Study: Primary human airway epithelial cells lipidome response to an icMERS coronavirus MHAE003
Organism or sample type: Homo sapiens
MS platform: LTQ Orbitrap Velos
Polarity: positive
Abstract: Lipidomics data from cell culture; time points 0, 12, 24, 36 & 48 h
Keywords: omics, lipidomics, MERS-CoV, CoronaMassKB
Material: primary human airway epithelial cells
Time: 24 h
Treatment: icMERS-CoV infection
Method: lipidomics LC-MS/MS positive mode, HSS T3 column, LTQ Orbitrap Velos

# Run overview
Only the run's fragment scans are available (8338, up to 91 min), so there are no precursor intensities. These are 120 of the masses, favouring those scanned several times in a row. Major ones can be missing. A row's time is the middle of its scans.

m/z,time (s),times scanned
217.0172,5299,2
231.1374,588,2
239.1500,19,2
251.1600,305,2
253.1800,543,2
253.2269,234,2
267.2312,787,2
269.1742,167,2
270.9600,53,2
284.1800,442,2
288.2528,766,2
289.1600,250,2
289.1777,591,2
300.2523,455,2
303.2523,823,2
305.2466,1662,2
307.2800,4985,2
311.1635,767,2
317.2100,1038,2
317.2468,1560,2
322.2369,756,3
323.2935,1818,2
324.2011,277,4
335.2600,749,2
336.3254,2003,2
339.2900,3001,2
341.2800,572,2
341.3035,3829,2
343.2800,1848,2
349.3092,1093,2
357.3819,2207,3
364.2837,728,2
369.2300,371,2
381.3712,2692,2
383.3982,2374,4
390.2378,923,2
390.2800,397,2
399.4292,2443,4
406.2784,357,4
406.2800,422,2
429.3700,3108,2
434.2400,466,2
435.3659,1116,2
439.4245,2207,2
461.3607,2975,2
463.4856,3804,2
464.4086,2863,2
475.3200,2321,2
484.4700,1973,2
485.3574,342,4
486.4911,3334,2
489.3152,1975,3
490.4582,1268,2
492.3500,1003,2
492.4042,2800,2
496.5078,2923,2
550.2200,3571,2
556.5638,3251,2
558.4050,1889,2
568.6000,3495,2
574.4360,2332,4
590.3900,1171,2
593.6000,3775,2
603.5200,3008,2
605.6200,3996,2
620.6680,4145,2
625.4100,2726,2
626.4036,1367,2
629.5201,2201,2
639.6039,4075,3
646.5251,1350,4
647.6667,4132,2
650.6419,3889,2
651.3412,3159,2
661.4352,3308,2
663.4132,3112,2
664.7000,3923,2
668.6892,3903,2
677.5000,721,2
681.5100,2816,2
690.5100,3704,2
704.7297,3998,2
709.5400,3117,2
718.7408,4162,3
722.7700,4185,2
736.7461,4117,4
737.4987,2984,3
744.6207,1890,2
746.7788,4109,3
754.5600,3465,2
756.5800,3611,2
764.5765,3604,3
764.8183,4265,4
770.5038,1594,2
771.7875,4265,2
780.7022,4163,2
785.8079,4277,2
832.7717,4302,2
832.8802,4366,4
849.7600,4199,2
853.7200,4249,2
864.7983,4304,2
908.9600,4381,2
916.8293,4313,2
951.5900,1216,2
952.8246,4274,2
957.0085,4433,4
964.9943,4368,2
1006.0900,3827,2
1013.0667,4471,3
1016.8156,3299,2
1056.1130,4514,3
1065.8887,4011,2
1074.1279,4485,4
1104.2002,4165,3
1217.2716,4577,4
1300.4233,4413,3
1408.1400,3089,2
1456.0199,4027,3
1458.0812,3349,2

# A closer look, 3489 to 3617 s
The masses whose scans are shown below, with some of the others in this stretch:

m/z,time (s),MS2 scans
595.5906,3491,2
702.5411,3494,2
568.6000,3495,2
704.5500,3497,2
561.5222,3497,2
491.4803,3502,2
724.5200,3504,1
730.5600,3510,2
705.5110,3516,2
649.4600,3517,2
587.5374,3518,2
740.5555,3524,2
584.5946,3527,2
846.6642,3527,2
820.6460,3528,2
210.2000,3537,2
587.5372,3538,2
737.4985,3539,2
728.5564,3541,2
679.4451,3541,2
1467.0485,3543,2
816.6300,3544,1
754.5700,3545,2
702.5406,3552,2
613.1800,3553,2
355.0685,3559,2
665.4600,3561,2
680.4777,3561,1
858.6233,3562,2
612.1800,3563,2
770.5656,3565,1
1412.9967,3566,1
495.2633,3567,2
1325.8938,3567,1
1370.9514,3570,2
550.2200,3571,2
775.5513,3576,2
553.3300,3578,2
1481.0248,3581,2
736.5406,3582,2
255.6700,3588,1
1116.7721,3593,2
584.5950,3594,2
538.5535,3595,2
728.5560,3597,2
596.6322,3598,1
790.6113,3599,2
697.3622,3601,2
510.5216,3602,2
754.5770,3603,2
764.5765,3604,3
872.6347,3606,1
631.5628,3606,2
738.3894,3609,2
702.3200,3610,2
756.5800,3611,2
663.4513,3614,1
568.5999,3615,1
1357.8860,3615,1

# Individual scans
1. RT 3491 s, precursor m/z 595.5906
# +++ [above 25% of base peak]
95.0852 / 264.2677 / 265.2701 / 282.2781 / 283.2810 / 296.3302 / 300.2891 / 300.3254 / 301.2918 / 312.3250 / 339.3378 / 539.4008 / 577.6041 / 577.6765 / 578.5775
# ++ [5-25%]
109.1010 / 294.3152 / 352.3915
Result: Fragments with one fitting formula: 109.1010 C8H13+, 95.0852 C7H11+.

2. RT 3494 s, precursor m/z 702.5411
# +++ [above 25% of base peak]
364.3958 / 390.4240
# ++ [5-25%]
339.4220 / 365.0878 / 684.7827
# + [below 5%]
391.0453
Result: Composition C39H77NO7P+; not identified further. A better scan would help confirm this.

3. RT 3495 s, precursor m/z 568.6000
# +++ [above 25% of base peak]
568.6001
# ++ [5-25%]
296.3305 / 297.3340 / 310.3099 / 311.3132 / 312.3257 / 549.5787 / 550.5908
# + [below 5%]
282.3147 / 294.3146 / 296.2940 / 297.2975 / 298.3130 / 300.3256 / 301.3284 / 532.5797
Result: Ion C37H78NO2+, likely [M+H]+ of C37H77NO2; structure open. (p = 0.86).
Candidates for C37H77NO2 [M+H]+, with the chance of each:
1-[2-hydroxyoctadecyl(methyl)amino]octadecan-2-ol, CCCCCCCCCCCCCCCCC(O)CN(C)CC(O)CCCCCCCCCCCCCCCC (0.41)
CCCCCCCCCCCCCCCCCC[N+](C)([O-])CC(O)CCCCCCCCCCCCCCCC (in silico) (0.06)
not listed (0.53)
Fragment ions:
296.3305 = C20H42N+
300.3256 = C19H42NO+
310.3099 = C20H40NO+
312.3257 = C20H42NO+
532.5797 = C37H74N+
550.5908 = C37H76NO+
568.6001 = C37H78NO2+ precursor

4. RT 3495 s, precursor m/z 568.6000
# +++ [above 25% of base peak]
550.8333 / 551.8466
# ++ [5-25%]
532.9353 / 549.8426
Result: Likely inorganic or metal-containing ion. A better scan would help confirm this. (p = 0.78)

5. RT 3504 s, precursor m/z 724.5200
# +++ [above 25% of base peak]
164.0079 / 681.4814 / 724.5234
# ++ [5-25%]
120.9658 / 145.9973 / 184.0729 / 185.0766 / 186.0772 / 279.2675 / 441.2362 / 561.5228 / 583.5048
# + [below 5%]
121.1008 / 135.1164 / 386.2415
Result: Composition C39H76NNaO7P+; not identified further. (p = 0.97). Likely class: Glycerophospholipids.
Fragment ions:
145.9973 = C2H6NNaO3P+
164.0079 = C2H8NNaO4P+
279.2675 = C19H35O+
386.2415 = C18H38NNaO4P+
441.2362 = C21H39NaO6P+
583.5048 = C37H68NaO3+
681.4814 = C37H71NaO7P+
724.5234 = C39H76NNaO7P+ precursor

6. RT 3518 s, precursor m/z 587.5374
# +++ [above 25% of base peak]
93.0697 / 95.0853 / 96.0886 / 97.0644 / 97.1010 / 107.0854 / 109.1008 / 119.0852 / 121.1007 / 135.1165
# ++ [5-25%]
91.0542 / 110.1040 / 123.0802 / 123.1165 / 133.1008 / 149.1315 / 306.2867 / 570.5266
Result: Tentative composition C39H71O3+. (p = 0.71).
Fragment ions:
91.0542 = C7H7+
93.0697 = C7H9+
95.0853 = C7H11+
97.0644 = C6H9O+
97.1010 = C7H13+
107.0854 = C8H11+
109.1008 = C8H13+
119.0852 = C9H11+
121.1007 = C9H13+
123.0802 = C8H11O+
123.1165 = C9H15+
133.1008 = C10H13+
135.1165 = C10H15+
149.1315 = C11H17+

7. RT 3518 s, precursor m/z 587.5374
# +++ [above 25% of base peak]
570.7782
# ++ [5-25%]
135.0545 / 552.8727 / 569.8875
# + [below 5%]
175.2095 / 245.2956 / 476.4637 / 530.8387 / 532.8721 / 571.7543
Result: Tentative composition C39H71O3+. A better scan would help confirm this. Some main peaks are unassigned, so the spectrum may be mixed.

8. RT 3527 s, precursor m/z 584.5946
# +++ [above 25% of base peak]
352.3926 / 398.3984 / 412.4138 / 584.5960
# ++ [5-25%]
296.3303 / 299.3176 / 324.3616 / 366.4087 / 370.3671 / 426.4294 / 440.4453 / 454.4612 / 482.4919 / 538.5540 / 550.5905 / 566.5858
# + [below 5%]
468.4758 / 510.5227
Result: Tentative composition C37H78NO3+. (p = 0.77).
Fragment ions:
296.3303 = C20H42N+
324.3616 = C22H46N+
352.3926 = C24H50N+
366.4087 = C25H52N+
370.3671 = C23H48NO2+
398.3984 = C25H52NO2+
412.4138 = C26H54NO2+
426.4294 = C27H56NO2+
440.4453 = C28H58NO2+
454.4612 = C29H60NO2+
468.4758 = C30H62NO2+
482.4919 = C31H64NO2+
510.5227 = C33H68NO2+
538.5540 = C35H72NO2+
566.5858 = C37H76NO2+
584.5960 = C37H78NO3+ precursor

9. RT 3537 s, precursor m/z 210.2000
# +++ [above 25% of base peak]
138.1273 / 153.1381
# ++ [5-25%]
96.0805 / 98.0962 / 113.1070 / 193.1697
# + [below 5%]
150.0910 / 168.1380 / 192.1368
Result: Unassigned.

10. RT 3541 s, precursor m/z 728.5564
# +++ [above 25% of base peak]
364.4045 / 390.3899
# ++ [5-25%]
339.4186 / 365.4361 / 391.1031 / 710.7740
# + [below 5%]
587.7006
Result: Composition C41H79NO7P+; not identified further. A better scan would help confirm this. Some main peaks are unassigned, so the spectrum may be mixed.

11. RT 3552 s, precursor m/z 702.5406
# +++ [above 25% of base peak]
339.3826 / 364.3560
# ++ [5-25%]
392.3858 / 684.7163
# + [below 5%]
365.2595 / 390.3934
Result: Tentatively the lipid PE 34:0 (C39H78NO8P, [M+H-H2O]+). (p = 0.63).
Fragment ions:
364.3560 = C24H46NO+
392.3858 = C26H50NO+

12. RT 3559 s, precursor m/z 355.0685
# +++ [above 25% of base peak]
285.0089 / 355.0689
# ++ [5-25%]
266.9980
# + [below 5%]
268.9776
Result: Likely siloxane background ion. (p = 0.95)

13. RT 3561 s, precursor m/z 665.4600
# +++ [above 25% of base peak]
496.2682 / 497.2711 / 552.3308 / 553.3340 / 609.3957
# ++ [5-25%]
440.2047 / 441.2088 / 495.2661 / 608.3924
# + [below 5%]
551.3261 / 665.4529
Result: Ranked ion formulas (unconfirmed): C38H65O9+, score 0.26. Precursor loses C4H8 to 609.3957.

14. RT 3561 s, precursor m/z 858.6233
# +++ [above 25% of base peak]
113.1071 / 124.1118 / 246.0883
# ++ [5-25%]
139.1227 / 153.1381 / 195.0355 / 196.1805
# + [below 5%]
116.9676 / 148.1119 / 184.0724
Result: Fragments with one fitting formula: 153.1381 C9H17N2+, 139.1227 C8H15N2+, 124.1118 C8H14N+, 113.1071 C6H13N2+.

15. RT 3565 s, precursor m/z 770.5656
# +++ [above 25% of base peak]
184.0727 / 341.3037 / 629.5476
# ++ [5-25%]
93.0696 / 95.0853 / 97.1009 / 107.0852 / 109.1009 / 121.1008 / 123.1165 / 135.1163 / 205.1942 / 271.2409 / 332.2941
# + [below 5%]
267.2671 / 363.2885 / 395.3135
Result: Composition C43H81NO8P+; not identified further. (p = 1.00).
Fragment ions:
93.0696 = C7H9+
95.0853 = C7H11+
97.1009 = C7H13+
107.0852 = C8H11+
109.1009 = C8H13+
121.1008 = C9H13+
123.1165 = C9H15+
135.1163 = C10H15+
184.0727 = C5H15NO4P+
205.1942 = C15H25+
267.2671 = C18H35O+
271.2409 = C20H31+
332.2941 = C22H38NO+
341.3037 = C21H41O3+
363.2885 = C23H39O3+
395.3135 = C24H43O4+
629.5476 = C41H73O4+

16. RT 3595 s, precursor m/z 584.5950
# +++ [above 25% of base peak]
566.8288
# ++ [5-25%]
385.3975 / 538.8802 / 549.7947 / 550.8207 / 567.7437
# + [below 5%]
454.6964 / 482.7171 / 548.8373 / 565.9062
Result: Tentative composition C37H78NO3+. A better scan would help confirm this. Some main peaks are unassigned, so the spectrum may be mixed.

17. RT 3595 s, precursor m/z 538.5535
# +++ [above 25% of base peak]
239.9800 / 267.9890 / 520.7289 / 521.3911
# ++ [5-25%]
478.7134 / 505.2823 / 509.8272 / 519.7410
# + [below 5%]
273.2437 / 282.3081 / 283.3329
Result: Composition C35H72NO2+; not identified further. A better scan would help confirm this. Some main peaks are unassigned, so the spectrum may be mixed.

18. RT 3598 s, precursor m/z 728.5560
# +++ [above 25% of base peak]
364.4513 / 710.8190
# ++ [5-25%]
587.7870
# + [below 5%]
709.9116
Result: Composition C41H79NO7P+; not identified further. A better scan would help confirm this. Some main peaks are unassigned, so the spectrum may be mixed.

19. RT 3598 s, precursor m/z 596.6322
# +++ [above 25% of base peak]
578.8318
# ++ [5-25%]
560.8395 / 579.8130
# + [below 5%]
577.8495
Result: Tentative composition C39H82NO2+. A better scan would help confirm this.

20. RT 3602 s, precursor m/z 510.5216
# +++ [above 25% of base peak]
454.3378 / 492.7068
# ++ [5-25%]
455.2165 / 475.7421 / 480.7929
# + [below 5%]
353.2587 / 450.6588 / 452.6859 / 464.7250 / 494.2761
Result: Composition C33H68NO2+; not identified further. A better scan would help confirm this.

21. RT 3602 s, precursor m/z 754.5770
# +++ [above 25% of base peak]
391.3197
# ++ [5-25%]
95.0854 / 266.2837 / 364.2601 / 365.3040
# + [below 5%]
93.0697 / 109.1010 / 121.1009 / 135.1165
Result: Composition C43H81NO7P+; not identified further. (p = 1.00). Likely class: Glycerophospholipids.
Fragment ions:
95.0854 = C7H11+
266.2837 = C18H36N+
365.3040 = C23H41O3+
391.3197 = C25H43O3+

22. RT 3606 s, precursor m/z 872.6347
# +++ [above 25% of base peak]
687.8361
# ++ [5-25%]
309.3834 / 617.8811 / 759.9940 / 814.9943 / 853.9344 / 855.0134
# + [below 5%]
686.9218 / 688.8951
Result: Tentative composition C48H91NO10P+. A better scan would help confirm this. Some main peaks are unassigned, so the spectrum may be mixed.

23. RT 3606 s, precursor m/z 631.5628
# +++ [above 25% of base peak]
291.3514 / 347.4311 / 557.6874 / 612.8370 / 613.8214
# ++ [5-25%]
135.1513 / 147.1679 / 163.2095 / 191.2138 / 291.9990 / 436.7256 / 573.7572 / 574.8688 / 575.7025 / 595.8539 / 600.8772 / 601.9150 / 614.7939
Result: Composition C41H75O4+; not identified further. A better scan would help confirm this.

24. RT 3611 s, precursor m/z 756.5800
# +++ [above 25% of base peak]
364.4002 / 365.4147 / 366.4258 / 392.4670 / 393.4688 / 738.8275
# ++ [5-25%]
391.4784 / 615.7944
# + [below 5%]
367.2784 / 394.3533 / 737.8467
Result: Tentative composition C43H81NO7P+. What was isolated is the M+2 isotope of that ion.

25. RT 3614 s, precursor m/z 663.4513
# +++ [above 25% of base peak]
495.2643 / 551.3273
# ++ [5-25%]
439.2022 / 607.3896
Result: Likely Tris(2,4-di-tert-butylphenyl)phosphate, CC(C)(C)c1ccc(OP(=O)(Oc2ccc(C(C)(C)C)cc2C(C)(C)C)Oc2ccc(C(C)(C)C)cc2C(C)(C)C)c(C(C)(C)C)c1 (C42H63O4P, [M+H]+). (p = 0.80). Likely class: Organic phosphoric acids and derivatives.
Candidates for C42H63O4P [M+H]+, with the chance of each:
Tris(2,4-di-tert-butylphenyl)phosphate, CC(C)(C)c1ccc(OP(=O)(Oc2ccc(C(C)(C)C)cc2C(C)(C)C)Oc2ccc(C(C)(C)C)cc2C(C)(C)C)c(C(C)(C)C)c1 (0.80)
tris(3,5-ditert-butylphenyl) phosphate, CC(C)(C)c1cc(OP(=O)(Oc2cc(C(C)(C)C)cc(C(C)(C)C)c2)Oc2cc(C(C)(C)C)cc(C(C)(C)C)c2)cc(C(C)(C)C)c1 (0.04)
not listed (0.16)
Fragment ions:
439.2022 = C26H32O4P+
495.2643 = C30H40O4P+
551.3273 = C34H48O4P+
607.3896 = C38H56O4P+

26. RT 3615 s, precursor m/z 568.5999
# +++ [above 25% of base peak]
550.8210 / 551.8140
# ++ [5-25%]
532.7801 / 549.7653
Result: Composition C37H78NO2+; not identified further. A better scan would help confirm this.

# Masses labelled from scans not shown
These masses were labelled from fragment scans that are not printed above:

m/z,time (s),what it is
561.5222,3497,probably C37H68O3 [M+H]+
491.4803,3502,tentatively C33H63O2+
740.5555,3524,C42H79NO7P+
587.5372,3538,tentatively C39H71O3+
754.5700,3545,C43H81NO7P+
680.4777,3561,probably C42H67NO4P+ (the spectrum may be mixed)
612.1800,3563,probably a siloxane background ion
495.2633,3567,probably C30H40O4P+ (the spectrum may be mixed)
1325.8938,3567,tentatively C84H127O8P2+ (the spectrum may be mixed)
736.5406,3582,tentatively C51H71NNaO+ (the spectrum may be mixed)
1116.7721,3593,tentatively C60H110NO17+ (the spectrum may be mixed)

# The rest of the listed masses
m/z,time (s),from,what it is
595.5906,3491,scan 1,unknown
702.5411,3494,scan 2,probably C39H77NO7P+
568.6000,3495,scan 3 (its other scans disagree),probably C37H77NO2 [M+H]+
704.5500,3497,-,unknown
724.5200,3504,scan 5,C39H76NNaO7P+
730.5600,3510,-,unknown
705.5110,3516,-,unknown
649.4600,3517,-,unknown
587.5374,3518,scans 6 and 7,tentatively C39H71O3+
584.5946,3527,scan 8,tentatively C37H78NO3+
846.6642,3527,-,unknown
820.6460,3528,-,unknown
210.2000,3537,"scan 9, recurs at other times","unknown (perhaps background, or a peak's tail)"
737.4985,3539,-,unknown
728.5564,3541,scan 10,probably C41H79NO7P+ (the spectrum may be mixed)
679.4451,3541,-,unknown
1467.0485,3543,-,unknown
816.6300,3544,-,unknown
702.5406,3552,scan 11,"tentatively PE 34:0, C39H78NO8P [M+H-H2O]+"
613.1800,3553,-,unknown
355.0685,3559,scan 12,probably a siloxane background ion
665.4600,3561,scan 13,unknown
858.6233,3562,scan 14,unknown
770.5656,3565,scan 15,C43H81NO8P+
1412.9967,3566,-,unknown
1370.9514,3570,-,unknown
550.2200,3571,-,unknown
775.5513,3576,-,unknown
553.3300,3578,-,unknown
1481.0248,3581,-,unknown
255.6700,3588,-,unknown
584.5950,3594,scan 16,tentatively C37H78NO3+ (the spectrum may be mixed)
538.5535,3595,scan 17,probably C35H72NO2+ (the spectrum may be mixed)
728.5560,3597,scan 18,probably C41H79NO7P+ (the spectrum may be mixed)
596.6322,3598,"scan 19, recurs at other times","tentatively C39H82NO2+ (perhaps background, or a peak's tail)"
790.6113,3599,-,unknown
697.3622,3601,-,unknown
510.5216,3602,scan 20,probably C33H68NO2+
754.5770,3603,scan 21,C43H81NO7P+
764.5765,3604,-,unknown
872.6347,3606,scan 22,tentatively C48H91NO10P+ (the spectrum may be mixed)
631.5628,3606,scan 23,probably C41H75O4+
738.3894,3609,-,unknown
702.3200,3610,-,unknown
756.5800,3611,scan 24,perhaps an isotope peak of C43H81NO7P+
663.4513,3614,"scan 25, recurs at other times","likely Tris(2,4-di-tert-butylphenyl)phosphate, C42H63O4P [M+H]+, usually a lab contaminant (perhaps background, or a peak's tail)"
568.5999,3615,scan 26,probably C37H78NO2+
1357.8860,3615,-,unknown